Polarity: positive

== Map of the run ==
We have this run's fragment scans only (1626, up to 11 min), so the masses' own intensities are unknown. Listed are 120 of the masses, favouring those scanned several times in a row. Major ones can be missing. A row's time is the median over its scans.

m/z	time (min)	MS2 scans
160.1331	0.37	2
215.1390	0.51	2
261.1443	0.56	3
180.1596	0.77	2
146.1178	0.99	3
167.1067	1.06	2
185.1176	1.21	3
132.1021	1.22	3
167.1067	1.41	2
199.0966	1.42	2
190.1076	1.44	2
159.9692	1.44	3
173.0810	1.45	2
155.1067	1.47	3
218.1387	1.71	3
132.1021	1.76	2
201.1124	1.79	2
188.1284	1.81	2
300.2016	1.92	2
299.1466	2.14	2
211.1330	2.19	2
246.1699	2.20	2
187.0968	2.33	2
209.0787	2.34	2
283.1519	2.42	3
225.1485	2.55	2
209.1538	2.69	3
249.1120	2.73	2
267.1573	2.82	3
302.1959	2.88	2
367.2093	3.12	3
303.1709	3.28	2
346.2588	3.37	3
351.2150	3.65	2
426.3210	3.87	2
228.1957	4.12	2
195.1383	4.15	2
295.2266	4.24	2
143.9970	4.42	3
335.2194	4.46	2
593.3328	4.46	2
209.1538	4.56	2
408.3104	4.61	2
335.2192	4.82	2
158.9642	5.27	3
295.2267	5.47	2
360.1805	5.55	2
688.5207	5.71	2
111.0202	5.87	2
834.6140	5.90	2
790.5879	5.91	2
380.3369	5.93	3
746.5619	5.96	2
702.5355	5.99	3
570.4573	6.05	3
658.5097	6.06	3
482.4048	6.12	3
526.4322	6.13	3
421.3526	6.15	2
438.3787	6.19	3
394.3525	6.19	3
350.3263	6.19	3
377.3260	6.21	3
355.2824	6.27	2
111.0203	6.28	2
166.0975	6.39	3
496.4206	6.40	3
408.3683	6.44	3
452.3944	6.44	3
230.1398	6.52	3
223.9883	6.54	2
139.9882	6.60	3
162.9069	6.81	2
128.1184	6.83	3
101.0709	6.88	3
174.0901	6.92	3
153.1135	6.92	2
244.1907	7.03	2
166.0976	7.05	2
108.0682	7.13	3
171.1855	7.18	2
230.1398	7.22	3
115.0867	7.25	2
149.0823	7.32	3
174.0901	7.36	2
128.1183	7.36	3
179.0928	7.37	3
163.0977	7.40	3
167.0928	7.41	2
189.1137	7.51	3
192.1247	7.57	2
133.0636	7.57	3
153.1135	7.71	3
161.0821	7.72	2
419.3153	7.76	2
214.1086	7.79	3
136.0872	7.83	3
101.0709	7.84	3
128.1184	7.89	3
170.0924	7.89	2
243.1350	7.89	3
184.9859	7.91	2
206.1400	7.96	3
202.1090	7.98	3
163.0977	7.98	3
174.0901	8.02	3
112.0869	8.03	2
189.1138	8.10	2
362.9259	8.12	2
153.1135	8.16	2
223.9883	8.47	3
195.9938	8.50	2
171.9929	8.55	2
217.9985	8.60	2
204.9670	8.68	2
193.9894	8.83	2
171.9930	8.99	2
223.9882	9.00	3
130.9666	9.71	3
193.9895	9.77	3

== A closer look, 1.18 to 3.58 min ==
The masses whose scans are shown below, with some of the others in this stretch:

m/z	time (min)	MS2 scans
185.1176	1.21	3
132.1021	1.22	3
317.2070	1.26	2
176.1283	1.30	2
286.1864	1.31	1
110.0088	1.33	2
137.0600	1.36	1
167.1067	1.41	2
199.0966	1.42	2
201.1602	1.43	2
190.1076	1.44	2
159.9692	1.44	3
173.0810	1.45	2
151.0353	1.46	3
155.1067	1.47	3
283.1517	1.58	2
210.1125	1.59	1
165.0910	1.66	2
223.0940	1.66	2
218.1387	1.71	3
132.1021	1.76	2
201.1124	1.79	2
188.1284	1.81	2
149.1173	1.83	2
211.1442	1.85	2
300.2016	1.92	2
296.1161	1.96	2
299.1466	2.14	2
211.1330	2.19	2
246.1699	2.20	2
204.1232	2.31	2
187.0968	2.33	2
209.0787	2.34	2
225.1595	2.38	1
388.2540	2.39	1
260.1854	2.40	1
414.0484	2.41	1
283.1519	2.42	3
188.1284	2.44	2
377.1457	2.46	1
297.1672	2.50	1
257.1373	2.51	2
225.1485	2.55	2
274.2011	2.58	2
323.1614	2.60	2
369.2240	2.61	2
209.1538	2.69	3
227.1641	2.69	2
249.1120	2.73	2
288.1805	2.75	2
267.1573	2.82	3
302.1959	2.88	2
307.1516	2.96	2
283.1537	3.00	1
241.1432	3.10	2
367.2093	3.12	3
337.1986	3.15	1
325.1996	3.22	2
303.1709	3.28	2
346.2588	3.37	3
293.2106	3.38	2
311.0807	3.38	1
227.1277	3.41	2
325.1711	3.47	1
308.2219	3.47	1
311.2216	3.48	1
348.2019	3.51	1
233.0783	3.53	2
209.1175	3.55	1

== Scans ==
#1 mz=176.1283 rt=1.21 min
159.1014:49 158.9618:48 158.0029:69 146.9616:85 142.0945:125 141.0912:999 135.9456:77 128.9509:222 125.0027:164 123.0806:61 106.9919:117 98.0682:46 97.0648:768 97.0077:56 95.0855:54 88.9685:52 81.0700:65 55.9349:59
C8H18NO3+; most likely C8H14O3 as [M+NH4]+. No structure assigned. Estimated probability 0.96.
Ranked candidates for C8H14O3 [M+NH4]+:
- 5-ethyl-5-[(1R)-1-hydroxyethyl]oxolan-2-one, CCC1(C(C)O)CCC(=O)O1 (0.05)
- 4-ethyl-5-oxohexanoic acid, CCC(CCC(=O)O)C(C)=O (0.05)
- 6-(1-hydroxyethyl)-5-methyloxan-2-one, CC(O)C1OC(=O)CCC1C (0.04)
- none of these (0.86)
Peak formulas, by exact mass:
- 81.0700: C6H9+
- 95.0855: C7H11+
- 97.0648: C6H9O+
- 123.0806: C8H11O+ (2 H2O + NH3 lost)
- 141.0912: C8H13O2+ (H2O + NH3 lost)
- 159.1014: C8H15O3+ (NH3 lost)

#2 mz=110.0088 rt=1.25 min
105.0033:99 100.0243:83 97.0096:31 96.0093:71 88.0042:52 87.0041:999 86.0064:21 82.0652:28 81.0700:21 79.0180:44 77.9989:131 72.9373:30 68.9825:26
Reads as magnesium adduct ion (MgC3H4NO2+). Estimated probability 0.94.

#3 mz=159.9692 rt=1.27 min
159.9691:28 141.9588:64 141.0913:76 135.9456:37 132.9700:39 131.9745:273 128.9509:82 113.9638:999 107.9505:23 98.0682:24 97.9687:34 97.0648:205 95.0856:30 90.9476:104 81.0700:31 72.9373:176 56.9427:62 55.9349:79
Reads as inorganic or metal-containing ion. Estimated probability 0.80.

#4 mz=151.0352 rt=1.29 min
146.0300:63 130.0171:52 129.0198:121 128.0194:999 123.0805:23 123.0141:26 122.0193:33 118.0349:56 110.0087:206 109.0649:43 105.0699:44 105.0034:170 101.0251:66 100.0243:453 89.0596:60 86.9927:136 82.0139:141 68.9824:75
Reads as magnesium adduct ion (MgC5H7N2O2+). Estimated probability 0.79.

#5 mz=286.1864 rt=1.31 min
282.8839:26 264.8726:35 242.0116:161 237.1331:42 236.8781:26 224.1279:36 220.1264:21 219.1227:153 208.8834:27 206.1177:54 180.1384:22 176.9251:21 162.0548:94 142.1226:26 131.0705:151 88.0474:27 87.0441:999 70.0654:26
Ion formula probably C11H28NO7+. Estimated probability 0.71.
Ranked candidates for C11H24O7 [M+NH4]+:
- COC(O)COCCOCCOCCOCCO (0.14)
- none of these (0.86)
Peak formulas, by exact mass:
- 87.0441: C4H7O2+
- 131.0705: C6H11O3+
- 219.1227: C10H19O5+
- 237.1331: C10H21O6+

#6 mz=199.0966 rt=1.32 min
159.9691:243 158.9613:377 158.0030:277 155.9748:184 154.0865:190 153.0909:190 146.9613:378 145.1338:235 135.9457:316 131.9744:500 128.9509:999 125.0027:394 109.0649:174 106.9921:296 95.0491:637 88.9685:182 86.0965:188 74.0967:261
Neutral losses: CH2O2 to 153.0909. Low-mass fragments fit 154.0865 C8H12NO2+, 109.0649 C7H9O+, 95.0491 C6H7O+. No formula scored well. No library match.

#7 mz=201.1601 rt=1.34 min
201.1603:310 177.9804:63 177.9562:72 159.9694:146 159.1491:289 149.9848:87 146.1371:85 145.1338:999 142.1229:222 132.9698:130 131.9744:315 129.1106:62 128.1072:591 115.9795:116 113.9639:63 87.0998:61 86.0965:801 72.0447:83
Tentatively CCC(=O)NCCCCCNC(C)=O or a related isomer (C10H20N2O2, [M+H]+). The candidate was generated in silico. Estimated probability 0.91.
Peak formulas, by exact mass:
- 72.0447: C3H6NO+
- 86.0965: C5H12N+
- 128.1072: C7H14NO+ (C3H7NO lost)
- 142.1229: C8H16NO+ (C2H5NO lost)
- 145.1338: C7H17N2O+ (C3H4O lost)
- 159.1491: C8H19N2O+ (C2H2O lost)
- 201.1603: C10H21N2O2+ precursor

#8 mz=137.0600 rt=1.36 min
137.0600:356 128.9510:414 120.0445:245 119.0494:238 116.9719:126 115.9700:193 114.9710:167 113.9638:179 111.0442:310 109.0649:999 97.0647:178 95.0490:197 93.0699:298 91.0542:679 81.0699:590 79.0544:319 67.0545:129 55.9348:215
Ion formula C8H9O2+; adduct and structure open. Estimated probability 1.00.
Peak formulas, by exact mass:
- 67.0545: C5H7+ (C3H2O2 lost)
- 79.0544: C6H7+ (C2H2O2 lost)
- 81.0699: C6H9+ (C2O2 lost)
- 91.0542: C7H7+ (CH2O2 lost)
- 93.0699: C7H9+ (CO2 lost)
- 95.0490: C6H7O+ (C2H2O lost)
- 109.0649: C7H9O+ (CO lost)
- 111.0442: C6H7O2+ (C2H2 lost)
- 119.0494: C8H7O+ (H2O lost)
- 137.0600: C8H9O2+ precursor

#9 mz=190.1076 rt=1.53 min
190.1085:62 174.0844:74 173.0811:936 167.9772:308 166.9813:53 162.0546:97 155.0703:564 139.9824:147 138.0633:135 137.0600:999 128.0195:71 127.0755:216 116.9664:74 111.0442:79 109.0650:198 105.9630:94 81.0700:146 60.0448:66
C8H16NO4+; most likely C8H12O4 as [M+NH4]+. No structure assigned. Estimated probability 0.95.
Peak formulas, by exact mass:
- 81.0700: C6H9+
- 109.0650: C7H9O+
- 111.0442: C6H7O2+
- 127.0755: C7H11O2+ (CH5NO2 lost)
- 137.0600: C8H9O2+ (2 H2O + NH3 lost)
- 155.0703: C8H11O3+ (H2O + NH3 lost)
- 173.0811: C8H13O4+ (NH3 lost)
- 190.1085: C8H16NO4+ precursor

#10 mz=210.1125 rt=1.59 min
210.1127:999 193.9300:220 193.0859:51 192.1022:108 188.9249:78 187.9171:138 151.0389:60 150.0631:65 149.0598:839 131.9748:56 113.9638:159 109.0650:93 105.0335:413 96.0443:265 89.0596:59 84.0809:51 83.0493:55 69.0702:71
Ion formula C11H16NO3+; adduct and structure open. Estimated probability 0.96.
Ranked candidates for C11H15NO3 [M+H]+:
- N,N-bis(2-hydroxyethyl)benzamide, O=C(c1ccccc1)N(CCO)CCO (0.22)
- none of these (0.78)
Peak formulas, by exact mass:
- 69.0702: C5H9+
- 83.0493: C5H7O+
- 84.0809: C5H10N+
- 96.0443: C5H6NO+
- 105.0335: C7H5O+
- 109.0650: C7H9O+
- 149.0598: C9H9O2+ (C2H7NO lost)
- 151.0389: C8H7O3+ (C3H9N lost)
- 192.1022: C11H14NO2+ (H2O lost)
- 193.0859: C11H13O3+ (NH3 lost)
- 210.1127: C11H16NO3+ precursor

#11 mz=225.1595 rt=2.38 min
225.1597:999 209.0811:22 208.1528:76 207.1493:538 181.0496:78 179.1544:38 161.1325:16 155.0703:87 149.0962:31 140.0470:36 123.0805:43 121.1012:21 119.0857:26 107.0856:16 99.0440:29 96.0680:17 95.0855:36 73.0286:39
C12H21N2O2+; most likely C12H20N2O2 as [M+H]+. No structure assigned. Estimated probability 0.97.
Peak formulas, by exact mass:
- 73.0286: C3H5O2+
- 95.0855: C7H11+
- 99.0440: C5H7O2+
- 119.0857: C9H11+
- 123.0805: C8H11O+
- 149.0962: C10H13O+ (C2H8N2O lost)
- 179.1544: C11H19N2+ (CH2O2 lost)
- 207.1493: C12H19N2O+ (H2O lost)
- 225.1597: C12H21N2O2+ precursor

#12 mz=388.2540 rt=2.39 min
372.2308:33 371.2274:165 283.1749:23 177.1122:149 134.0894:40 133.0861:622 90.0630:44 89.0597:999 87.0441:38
Octaethylene glycol, OCCOCCOCCOCCOCCOCCOCCOCCO; C16H34O9, [M+NH4]+. No standard was run. Estimated probability 0.90.
Ranked candidates for C16H34O9 [M+NH4]+:
- Octaethylene glycol, OCCOCCOCCOCCOCCOCCOCCOCCO (0.90)
- none of these (0.10)
Peak formulas, by exact mass:
- 89.0597: C4H9O2+ (*CCOCCO)
- 133.0861: C6H13O3+ (*CCOCCOCCO)
- 177.1122: C8H17O4+ (*CCOCCOCCOCCO)
- 371.2274: C16H35O9+ (NH3 lost)

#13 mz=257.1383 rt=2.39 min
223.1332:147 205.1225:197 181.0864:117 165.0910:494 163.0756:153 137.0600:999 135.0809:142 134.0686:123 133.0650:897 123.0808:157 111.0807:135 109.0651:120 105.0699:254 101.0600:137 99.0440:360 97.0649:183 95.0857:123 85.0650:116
Ion formula C13H21O5+; adduct and structure open. Estimated probability 0.99.
Peak formulas, by exact mass:
- 85.0650: C5H9O+
- 95.0857: C7H11+
- 97.0649: C6H9O+
- 99.0440: C5H7O2+
- 101.0600: C5H9O2+
- 105.0699: C8H9+
- 109.0651: C7H9O+
- 111.0807: C7H11O+
- 123.0808: C8H11O+
- 133.0650: C9H9O+
- 135.0809: C9H11O+
- 137.0600: C8H9O2+
- 163.0756: C10H11O2+
- 165.0910: C10H13O2+ (C3H8O3 lost)
- 181.0864: C10H13O3+ (C3H8O2 lost)

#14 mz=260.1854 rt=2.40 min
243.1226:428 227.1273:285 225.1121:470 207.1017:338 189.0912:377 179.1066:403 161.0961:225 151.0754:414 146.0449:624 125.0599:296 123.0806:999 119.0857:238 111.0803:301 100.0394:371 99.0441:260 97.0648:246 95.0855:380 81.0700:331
Ion formula C13H26NO4+; adduct and structure open. Estimated probability 0.99.
Peak formulas, by exact mass:
- 81.0700: C6H9+
- 95.0855: C7H11+
- 97.0648: C6H9O+
- 99.0441: C5H7O2+
- 111.0803: C7H11O+
- 119.0857: C9H11+
- 123.0806: C8H11O+
- 125.0599: C7H9O2+
- 161.0961: C11H13O+
- 179.1066: C11H15O2+

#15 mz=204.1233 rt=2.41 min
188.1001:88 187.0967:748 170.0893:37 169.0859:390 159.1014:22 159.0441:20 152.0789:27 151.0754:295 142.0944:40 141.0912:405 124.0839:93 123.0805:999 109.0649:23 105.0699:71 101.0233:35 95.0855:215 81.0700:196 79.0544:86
C9H18NO4+; most likely C9H14O4 as [M+NH4]+. No structure assigned. Estimated probability 0.98.
Peak formulas, by exact mass:
- 79.0544: C6H7+
- 81.0700: C6H9+
- 95.0855: C7H11+
- 105.0699: C8H9+
- 123.0805: C8H11O+
- 141.0912: C8H13O2+ (CH5NO2 lost)
- 151.0754: C9H11O2+ (2 H2O + NH3 lost)
- 169.0859: C9H13O3+ (H2O + NH3 lost)
- 187.0967: C9H15O4+ (NH3 lost)

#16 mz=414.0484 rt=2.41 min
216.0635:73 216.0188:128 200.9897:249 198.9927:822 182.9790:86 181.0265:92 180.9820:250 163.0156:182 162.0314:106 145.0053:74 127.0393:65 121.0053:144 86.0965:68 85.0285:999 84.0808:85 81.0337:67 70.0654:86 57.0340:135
Ion formula C12H23Cl3NO8+; adduct and structure open. Estimated probability 1.00. Likely class: Organooxygen compounds.
Peak formulas, by exact mass:
- 57.0340: C3H5O+
- 81.0337: C5H5O+
- 85.0285: C4H5O2+
- 121.0053: C4H6ClO2+
- 127.0393: C6H7O3+
- 145.0053: C6H6ClO2+
- 162.0314: C6H9ClNO2+
- 163.0156: C6H8ClO3+
- 180.9820: C6H7Cl2O2+
- 181.0265: C6H10ClO4+
- 198.9927: C6H9Cl2O3+
- 216.0188: C6H12Cl2NO3+
- 216.0635: C6H15ClNO5+

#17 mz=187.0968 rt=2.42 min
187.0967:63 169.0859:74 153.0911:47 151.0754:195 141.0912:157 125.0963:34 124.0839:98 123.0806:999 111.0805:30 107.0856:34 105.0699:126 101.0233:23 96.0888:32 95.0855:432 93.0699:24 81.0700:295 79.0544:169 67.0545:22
Elutes with scan 15, and the two masses fit one molecule, C9H14O4, as [M+NH4]+ there and [M+H]+ here. The ion is then C9H15O4+.
Peak formulas, by exact mass:
- 79.0544: C6H7+
- 81.0700: C6H9+
- 95.0855: C7H11+ (C2H4O4 lost)
- 105.0699: C8H9+
- 123.0806: C8H11O+ (CH2O2 + H2O lost)
- 141.0912: C8H13O2+ (CH2O2 lost)
- 151.0754: C9H11O2+ (2 H2O lost)
- 169.0859: C9H13O3+ (H2O lost)
- 187.0967: C9H15O4+ precursor

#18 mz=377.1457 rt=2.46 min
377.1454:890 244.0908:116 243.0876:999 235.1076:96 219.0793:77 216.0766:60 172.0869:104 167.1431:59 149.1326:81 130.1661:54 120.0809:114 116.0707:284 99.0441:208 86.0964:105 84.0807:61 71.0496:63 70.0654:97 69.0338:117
[M+H]+ of C17H20N4O6. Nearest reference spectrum Riboflavin, Cc1cc2nc3c(=O)[nH]c(=O)nc-3n(CC(O)C(O)C(O)CO)c2cc1C; the fit is partial, so an isomer is as likely. Compound class: Pteridines and derivatives.
Peak formulas, by exact mass:
- 69.0338: C4H5O+
- 71.0496: C4H7O+
- 99.0441: C5H7O2+
- 172.0869: C10H10N3+
- 216.0766: C11H10N3O2+
- 243.0876: C12H11N4O2+
- 377.1454: C17H21N4O6+ precursor

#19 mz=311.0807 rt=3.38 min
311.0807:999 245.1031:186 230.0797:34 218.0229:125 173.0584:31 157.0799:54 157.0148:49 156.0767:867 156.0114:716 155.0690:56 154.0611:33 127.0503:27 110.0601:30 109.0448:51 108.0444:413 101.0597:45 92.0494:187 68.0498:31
Level 2: Sulfadimethoxine | C12H14N4O4S | [M+H]+ | c1(N)ccc(S(=O)(=O)Nc2cc(OC)nc(OC)n2)cc1 Could also be Sulfadoxine (COc1ncnc(NS(=O)(=O)c2ccc(N)cc2)c1OC). Class: Benzenoids > Benzene and substituted derivatives.
Peak formulas, by exact mass:
- 92.0494: C6H6N+
- 108.0444: C6H6NO+
- 110.0601: C6H8NO+
- 127.0503: C5H7N2O2+
- 154.0611: C6H8N3O2+
- 156.0114: C6H6NO2S+
- 156.0767: C6H10N3O2+
- 218.0229: C6H8N3O4S+ (C6H7N lost)
- 245.1031: C12H13N4O2+ (H2O2S lost)
- 311.0807: C12H15N4O4S+ precursor

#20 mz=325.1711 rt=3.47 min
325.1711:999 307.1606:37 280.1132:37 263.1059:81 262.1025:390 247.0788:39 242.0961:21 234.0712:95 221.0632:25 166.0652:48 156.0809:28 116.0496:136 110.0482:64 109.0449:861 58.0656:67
Neutral formula C20H21FN2O ([M+H]+); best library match Citalopram, SMILES CN(C)CCCC1(c2ccc(F)cc2)OCc2cc(C#N)ccc21. Class: Benzenoids > Benzene and substituted derivatives.
Peak formulas, by exact mass:
- 58.0656: C3H8N+ dimethyliminium
- 109.0449: C7H6F+ fluorobenzyl
- 116.0496: C8H6N+
- 156.0809: C11H10N+
- 166.0652: C12H8N+
- 262.1025: C18H13FN+
- 280.1132: C18H15FNO+ (C2H7N lost)
- 307.1606: C20H20FN2+ (H2O lost)
- 325.1711: C20H22FN2O+ precursor

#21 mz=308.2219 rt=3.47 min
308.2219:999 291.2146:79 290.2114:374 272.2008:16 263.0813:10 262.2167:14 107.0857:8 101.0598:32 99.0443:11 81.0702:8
C18H30NO3+; most likely C18H29NO3 as [M+H]+. No structure assigned. Estimated probability 0.96.
Ranked candidates for C18H29NO3 [M+H]+:
- 1-hydroxy-12-(5-hydroxy-6-methylpyridin-2-yl)dodecan-6-one, Cc1nc(CCCCCCC(=O)CCCCCO)ccc1O (0.06)
- 12-(4-hydroxyanilino)dodecanoic acid, O=C(O)CCCCCCCCCCCNc1ccc(O)cc1 (0.04)
- O=C(O)CC1(CN2CC3(CCCCC3)CC2=O)CCCCC1 (0.03)
- none of these (0.87)
Peak formulas, by exact mass:
- 101.0598: C5H9O2+
- 272.2008: C18H26NO+ (2 H2O lost)
- 290.2114: C18H28NO2+ (H2O lost)
- 308.2219: C18H30NO3+ precursor

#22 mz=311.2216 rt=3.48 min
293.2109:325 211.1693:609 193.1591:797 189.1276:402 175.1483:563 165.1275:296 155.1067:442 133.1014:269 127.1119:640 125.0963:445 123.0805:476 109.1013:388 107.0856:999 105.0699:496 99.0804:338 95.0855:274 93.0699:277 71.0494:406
Ion formula C18H31O4+; adduct and structure open. Estimated probability 1.00.
Peak formulas, by exact mass:
- 71.0494: C4H7O+
- 93.0699: C7H9+
- 95.0855: C7H11+
- 99.0804: C6H11O+
- 105.0699: C8H9+
- 107.0856: C8H11+
- 109.1013: C8H13+
- 123.0805: C8H11O+
- 125.0963: C8H13O+
- 127.1119: C8H15O+
- 133.1014: C10H13+
- 155.1067: C9H15O2+
- 165.1275: C11H17O+
- 175.1483: C13H19+
- 193.1591: C13H21O+
- 211.1693: C13H23O2+
- 293.2109: C18H29O3+ (H2O lost)

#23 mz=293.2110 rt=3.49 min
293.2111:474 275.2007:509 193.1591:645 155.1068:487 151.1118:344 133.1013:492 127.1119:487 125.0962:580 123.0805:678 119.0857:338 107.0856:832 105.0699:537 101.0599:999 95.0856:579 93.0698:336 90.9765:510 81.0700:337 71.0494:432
Ion formula C18H29O3+; adduct and structure open. Estimated probability 1.00.
Peak formulas, by exact mass:
- 71.0494: C4H7O+
- 81.0700: C6H9+
- 93.0698: C7H9+
- 95.0856: C7H11+
- 101.0599: C5H9O2+
- 105.0699: C8H9+
- 107.0856: C8H11+
- 119.0857: C9H11+
- 123.0805: C8H11O+
- 125.0962: C8H13O+
- 127.1119: C8H15O+
- 133.1013: C10H13+
- 151.1118: C10H15O+
- 155.1068: C9H15O2+
- 193.1591: C13H21O+
- 275.2007: C18H27O2+ (H2O lost)
- 293.2111: C18H29O3+ precursor

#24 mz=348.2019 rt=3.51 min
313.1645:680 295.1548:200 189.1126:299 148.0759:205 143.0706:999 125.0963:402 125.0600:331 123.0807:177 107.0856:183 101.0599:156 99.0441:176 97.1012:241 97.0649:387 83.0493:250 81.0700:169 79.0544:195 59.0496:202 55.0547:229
Ion formula C16H30NO7+; adduct and structure open. Estimated probability 0.93.
Peak formulas, by exact mass:
- 55.0547: C4H7+
- 59.0496: C3H7O+
- 79.0544: C6H7+
- 81.0700: C6H9+
- 83.0493: C5H7O+
- 97.0649: C6H9O+
- 97.1012: C7H13+
- 99.0441: C5H7O2+
- 101.0599: C5H9O2+
- 107.0856: C8H11+
- 123.0807: C8H11O+
- 125.0600: C7H9O2+
- 125.0963: C8H13O+
- 143.0706: C7H11O3+
- 189.1126: C9H17O4+
- 295.1548: C16H23O5+ (2 H2O + NH3 lost)
- 313.1645: C16H25O6+ (H2O + NH3 lost)

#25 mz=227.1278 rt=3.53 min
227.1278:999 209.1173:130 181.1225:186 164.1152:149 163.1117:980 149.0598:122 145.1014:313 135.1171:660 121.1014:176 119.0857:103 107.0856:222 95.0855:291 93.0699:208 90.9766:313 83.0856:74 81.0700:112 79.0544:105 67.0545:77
C12H19O4+; most likely C12H18O4 as [M+H]+. No structure assigned. Estimated probability 0.91.
Peak formulas, by exact mass:
- 67.0545: C5H7+
- 79.0544: C6H7+
- 81.0700: C6H9+
- 83.0856: C6H11+
- 93.0699: C7H9+
- 95.0855: C7H11+
- 107.0856: C8H11+
- 119.0857: C9H11+
- 121.1014: C9H13+
- 135.1171: C10H15+ (C2H4O4 lost)
- 145.1014: C11H13+
- 149.0598: C9H9O2+
- 163.1117: C11H15O+ (CH2O2 + H2O lost)
- 181.1225: C11H17O2+ (CH2O2 lost)
- 209.1173: C12H17O3+ (H2O lost)
- 227.1278: C12H19O4+ precursor

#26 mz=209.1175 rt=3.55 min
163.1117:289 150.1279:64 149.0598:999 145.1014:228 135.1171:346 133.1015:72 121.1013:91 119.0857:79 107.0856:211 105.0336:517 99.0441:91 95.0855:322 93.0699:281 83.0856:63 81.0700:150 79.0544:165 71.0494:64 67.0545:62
Ion formula C12H17O3+; adduct and structure open. Estimated probability 1.00.
Peak formulas, by exact mass:
- 67.0545: C5H7+
- 71.0494: C4H7O+
- 79.0544: C6H7+
- 81.0700: C6H9+
- 83.0856: C6H11+
- 93.0699: C7H9+
- 95.0855: C7H11+
- 99.0441: C5H7O2+
- 105.0336: C7H5O+
- 107.0856: C8H11+
- 119.0857: C9H11+ (C3H6O3 lost)
- 121.1013: C9H13+ (C3H4O3 lost)
- 133.1015: C10H13+ (C2H4O3 lost)
- 135.1171: C10H15+ (C2H2O3 lost)
- 145.1014: C11H13+ (CH2O2 + H2O lost)
- 149.0598: C9H9O2+ (C3H8O lost)
- 163.1117: C11H15O+ (CH2O2 lost)

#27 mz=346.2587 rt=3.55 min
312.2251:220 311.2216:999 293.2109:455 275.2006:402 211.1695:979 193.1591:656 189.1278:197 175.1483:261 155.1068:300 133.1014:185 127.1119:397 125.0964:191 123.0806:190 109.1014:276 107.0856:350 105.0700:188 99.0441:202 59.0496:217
C18H36NO5+; most likely C18H32O5 as [M+NH4]+. No structure assigned. Estimated probability 0.92.
Peak formulas, by exact mass:
- 59.0496: C3H7O+
- 99.0441: C5H7O2+
- 105.0700: C8H9+
- 107.0856: C8H11+
- 109.1014: C8H13+
- 123.0806: C8H11O+
- 125.0964: C8H13O+
- 127.1119: C8H15O+
- 133.1014: C10H13+
- 155.1068: C9H15O2+
- 175.1483: C13H19+
- 189.1278: C13H17O+
- 211.1695: C13H23O2+
- 275.2006: C18H27O2+
- 293.2109: C18H29O3+ (2 H2O + NH3 lost)
- 311.2216: C18H31O4+ (H2O + NH3 lost)

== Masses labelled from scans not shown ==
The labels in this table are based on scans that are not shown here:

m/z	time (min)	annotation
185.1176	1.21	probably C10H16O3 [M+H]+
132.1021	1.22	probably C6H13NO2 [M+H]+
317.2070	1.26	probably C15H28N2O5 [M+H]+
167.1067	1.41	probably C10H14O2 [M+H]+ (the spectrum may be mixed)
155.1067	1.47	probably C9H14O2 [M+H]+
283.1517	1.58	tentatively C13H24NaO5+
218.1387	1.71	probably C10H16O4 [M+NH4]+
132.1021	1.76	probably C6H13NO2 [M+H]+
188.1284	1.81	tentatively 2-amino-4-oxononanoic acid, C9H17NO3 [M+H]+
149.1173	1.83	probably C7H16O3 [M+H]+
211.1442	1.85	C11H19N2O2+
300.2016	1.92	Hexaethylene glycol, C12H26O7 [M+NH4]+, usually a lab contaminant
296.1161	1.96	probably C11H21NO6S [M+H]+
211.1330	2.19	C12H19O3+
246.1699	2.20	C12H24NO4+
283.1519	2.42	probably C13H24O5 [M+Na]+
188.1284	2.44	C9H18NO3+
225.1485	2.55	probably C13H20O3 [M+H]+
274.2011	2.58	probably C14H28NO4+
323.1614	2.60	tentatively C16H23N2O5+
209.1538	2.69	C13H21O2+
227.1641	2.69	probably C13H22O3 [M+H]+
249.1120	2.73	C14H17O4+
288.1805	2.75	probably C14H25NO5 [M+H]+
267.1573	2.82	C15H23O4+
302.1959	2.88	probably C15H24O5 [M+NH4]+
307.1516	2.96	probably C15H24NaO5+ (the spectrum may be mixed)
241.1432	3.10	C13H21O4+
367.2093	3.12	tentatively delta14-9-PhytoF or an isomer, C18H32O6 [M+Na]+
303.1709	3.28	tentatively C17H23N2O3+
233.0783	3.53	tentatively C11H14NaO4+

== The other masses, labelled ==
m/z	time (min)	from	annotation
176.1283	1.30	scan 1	probably C8H14O3 [M+NH4]+
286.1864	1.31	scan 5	tentatively C11H28NO7+
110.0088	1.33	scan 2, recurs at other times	probably a magnesium adduct ion (perhaps background, or a peak's tail)
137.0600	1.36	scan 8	C8H9O2+
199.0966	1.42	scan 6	unassigned
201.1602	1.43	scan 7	tentatively CCC(=O)NCCCCCNC(C)=O or an isomer, C10H20N2O2 [M+H]+
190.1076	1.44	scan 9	probably C8H12O4 [M+NH4]+
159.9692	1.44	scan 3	probably an inorganic or metal-containing ion
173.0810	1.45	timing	probably [M+H]+ of the molecule that gives 190.1076 (C8H12O4)
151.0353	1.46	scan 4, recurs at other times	probably a magnesium adduct ion (perhaps background, or a peak's tail)
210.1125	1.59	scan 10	C11H16NO3+
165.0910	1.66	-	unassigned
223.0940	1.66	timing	probably [M+Na]+ of the molecule that gives 218.1387 (C10H16O4)
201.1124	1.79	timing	probably [M+H]+ of the molecule that gives 218.1387 (C10H16O4)
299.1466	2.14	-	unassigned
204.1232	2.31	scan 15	probably C9H14O4 [M+NH4]+
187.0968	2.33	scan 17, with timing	probably [M+H]+ of the molecule that gives 204.1232 (C9H14O4)
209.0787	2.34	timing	probably [M+Na]+ of the molecule that gives 204.1232 (C9H14O4)
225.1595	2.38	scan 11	probably C12H20N2O2 [M+H]+
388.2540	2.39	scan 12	Octaethylene glycol, C16H34O9 [M+NH4]+, usually a lab contaminant
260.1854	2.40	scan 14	C13H26NO4+
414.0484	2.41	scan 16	C12H23Cl3NO8+
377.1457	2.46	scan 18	tentatively Riboflavin or an isomer, C17H20N4O6 [M+H]+
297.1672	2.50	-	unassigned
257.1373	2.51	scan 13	C13H21O5+
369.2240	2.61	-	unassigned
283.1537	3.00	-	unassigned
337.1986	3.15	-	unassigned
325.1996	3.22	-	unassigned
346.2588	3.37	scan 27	probably C18H32O5 [M+NH4]+
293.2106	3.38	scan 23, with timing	probably [M+H-2H2O]+ of the molecule that gives 346.2588 (C18H32O5)
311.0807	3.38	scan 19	putatively Sulfadimethoxine or an isomer, C12H14N4O4S [M+H]+, often an added standard
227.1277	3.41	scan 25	probably C12H18O4 [M+H]+
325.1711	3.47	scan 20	putatively Citalopram, C20H21FN2O [M+H]+
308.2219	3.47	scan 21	probably C18H29NO3 [M+H]+
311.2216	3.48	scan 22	C18H31O4+
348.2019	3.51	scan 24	C16H30NO7+
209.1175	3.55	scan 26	C12H17O3+

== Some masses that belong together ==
- At 1.44 min, 2 masses probably come from one molecule, C8H12O4: 190.1076 [M+NH4]+ and 173.0810 [M+H]+.
- At 1.71 min, 3 masses probably come from one molecule, C10H16O4: 218.1387 [M+NH4]+, 201.1124 [M+H]+ and 223.0940 [M+Na]+.
- At 2.31 min, 3 masses probably come from one molecule, C9H14O4: 204.1232 [M+NH4]+, 187.0968 [M+H]+ and 209.0787 [M+Na]+.
- At 3.37 min, 2 masses probably come from one molecule, C18H32O5: 346.2588 [M+NH4]+ and 293.2106 [M+H-2H2O]+.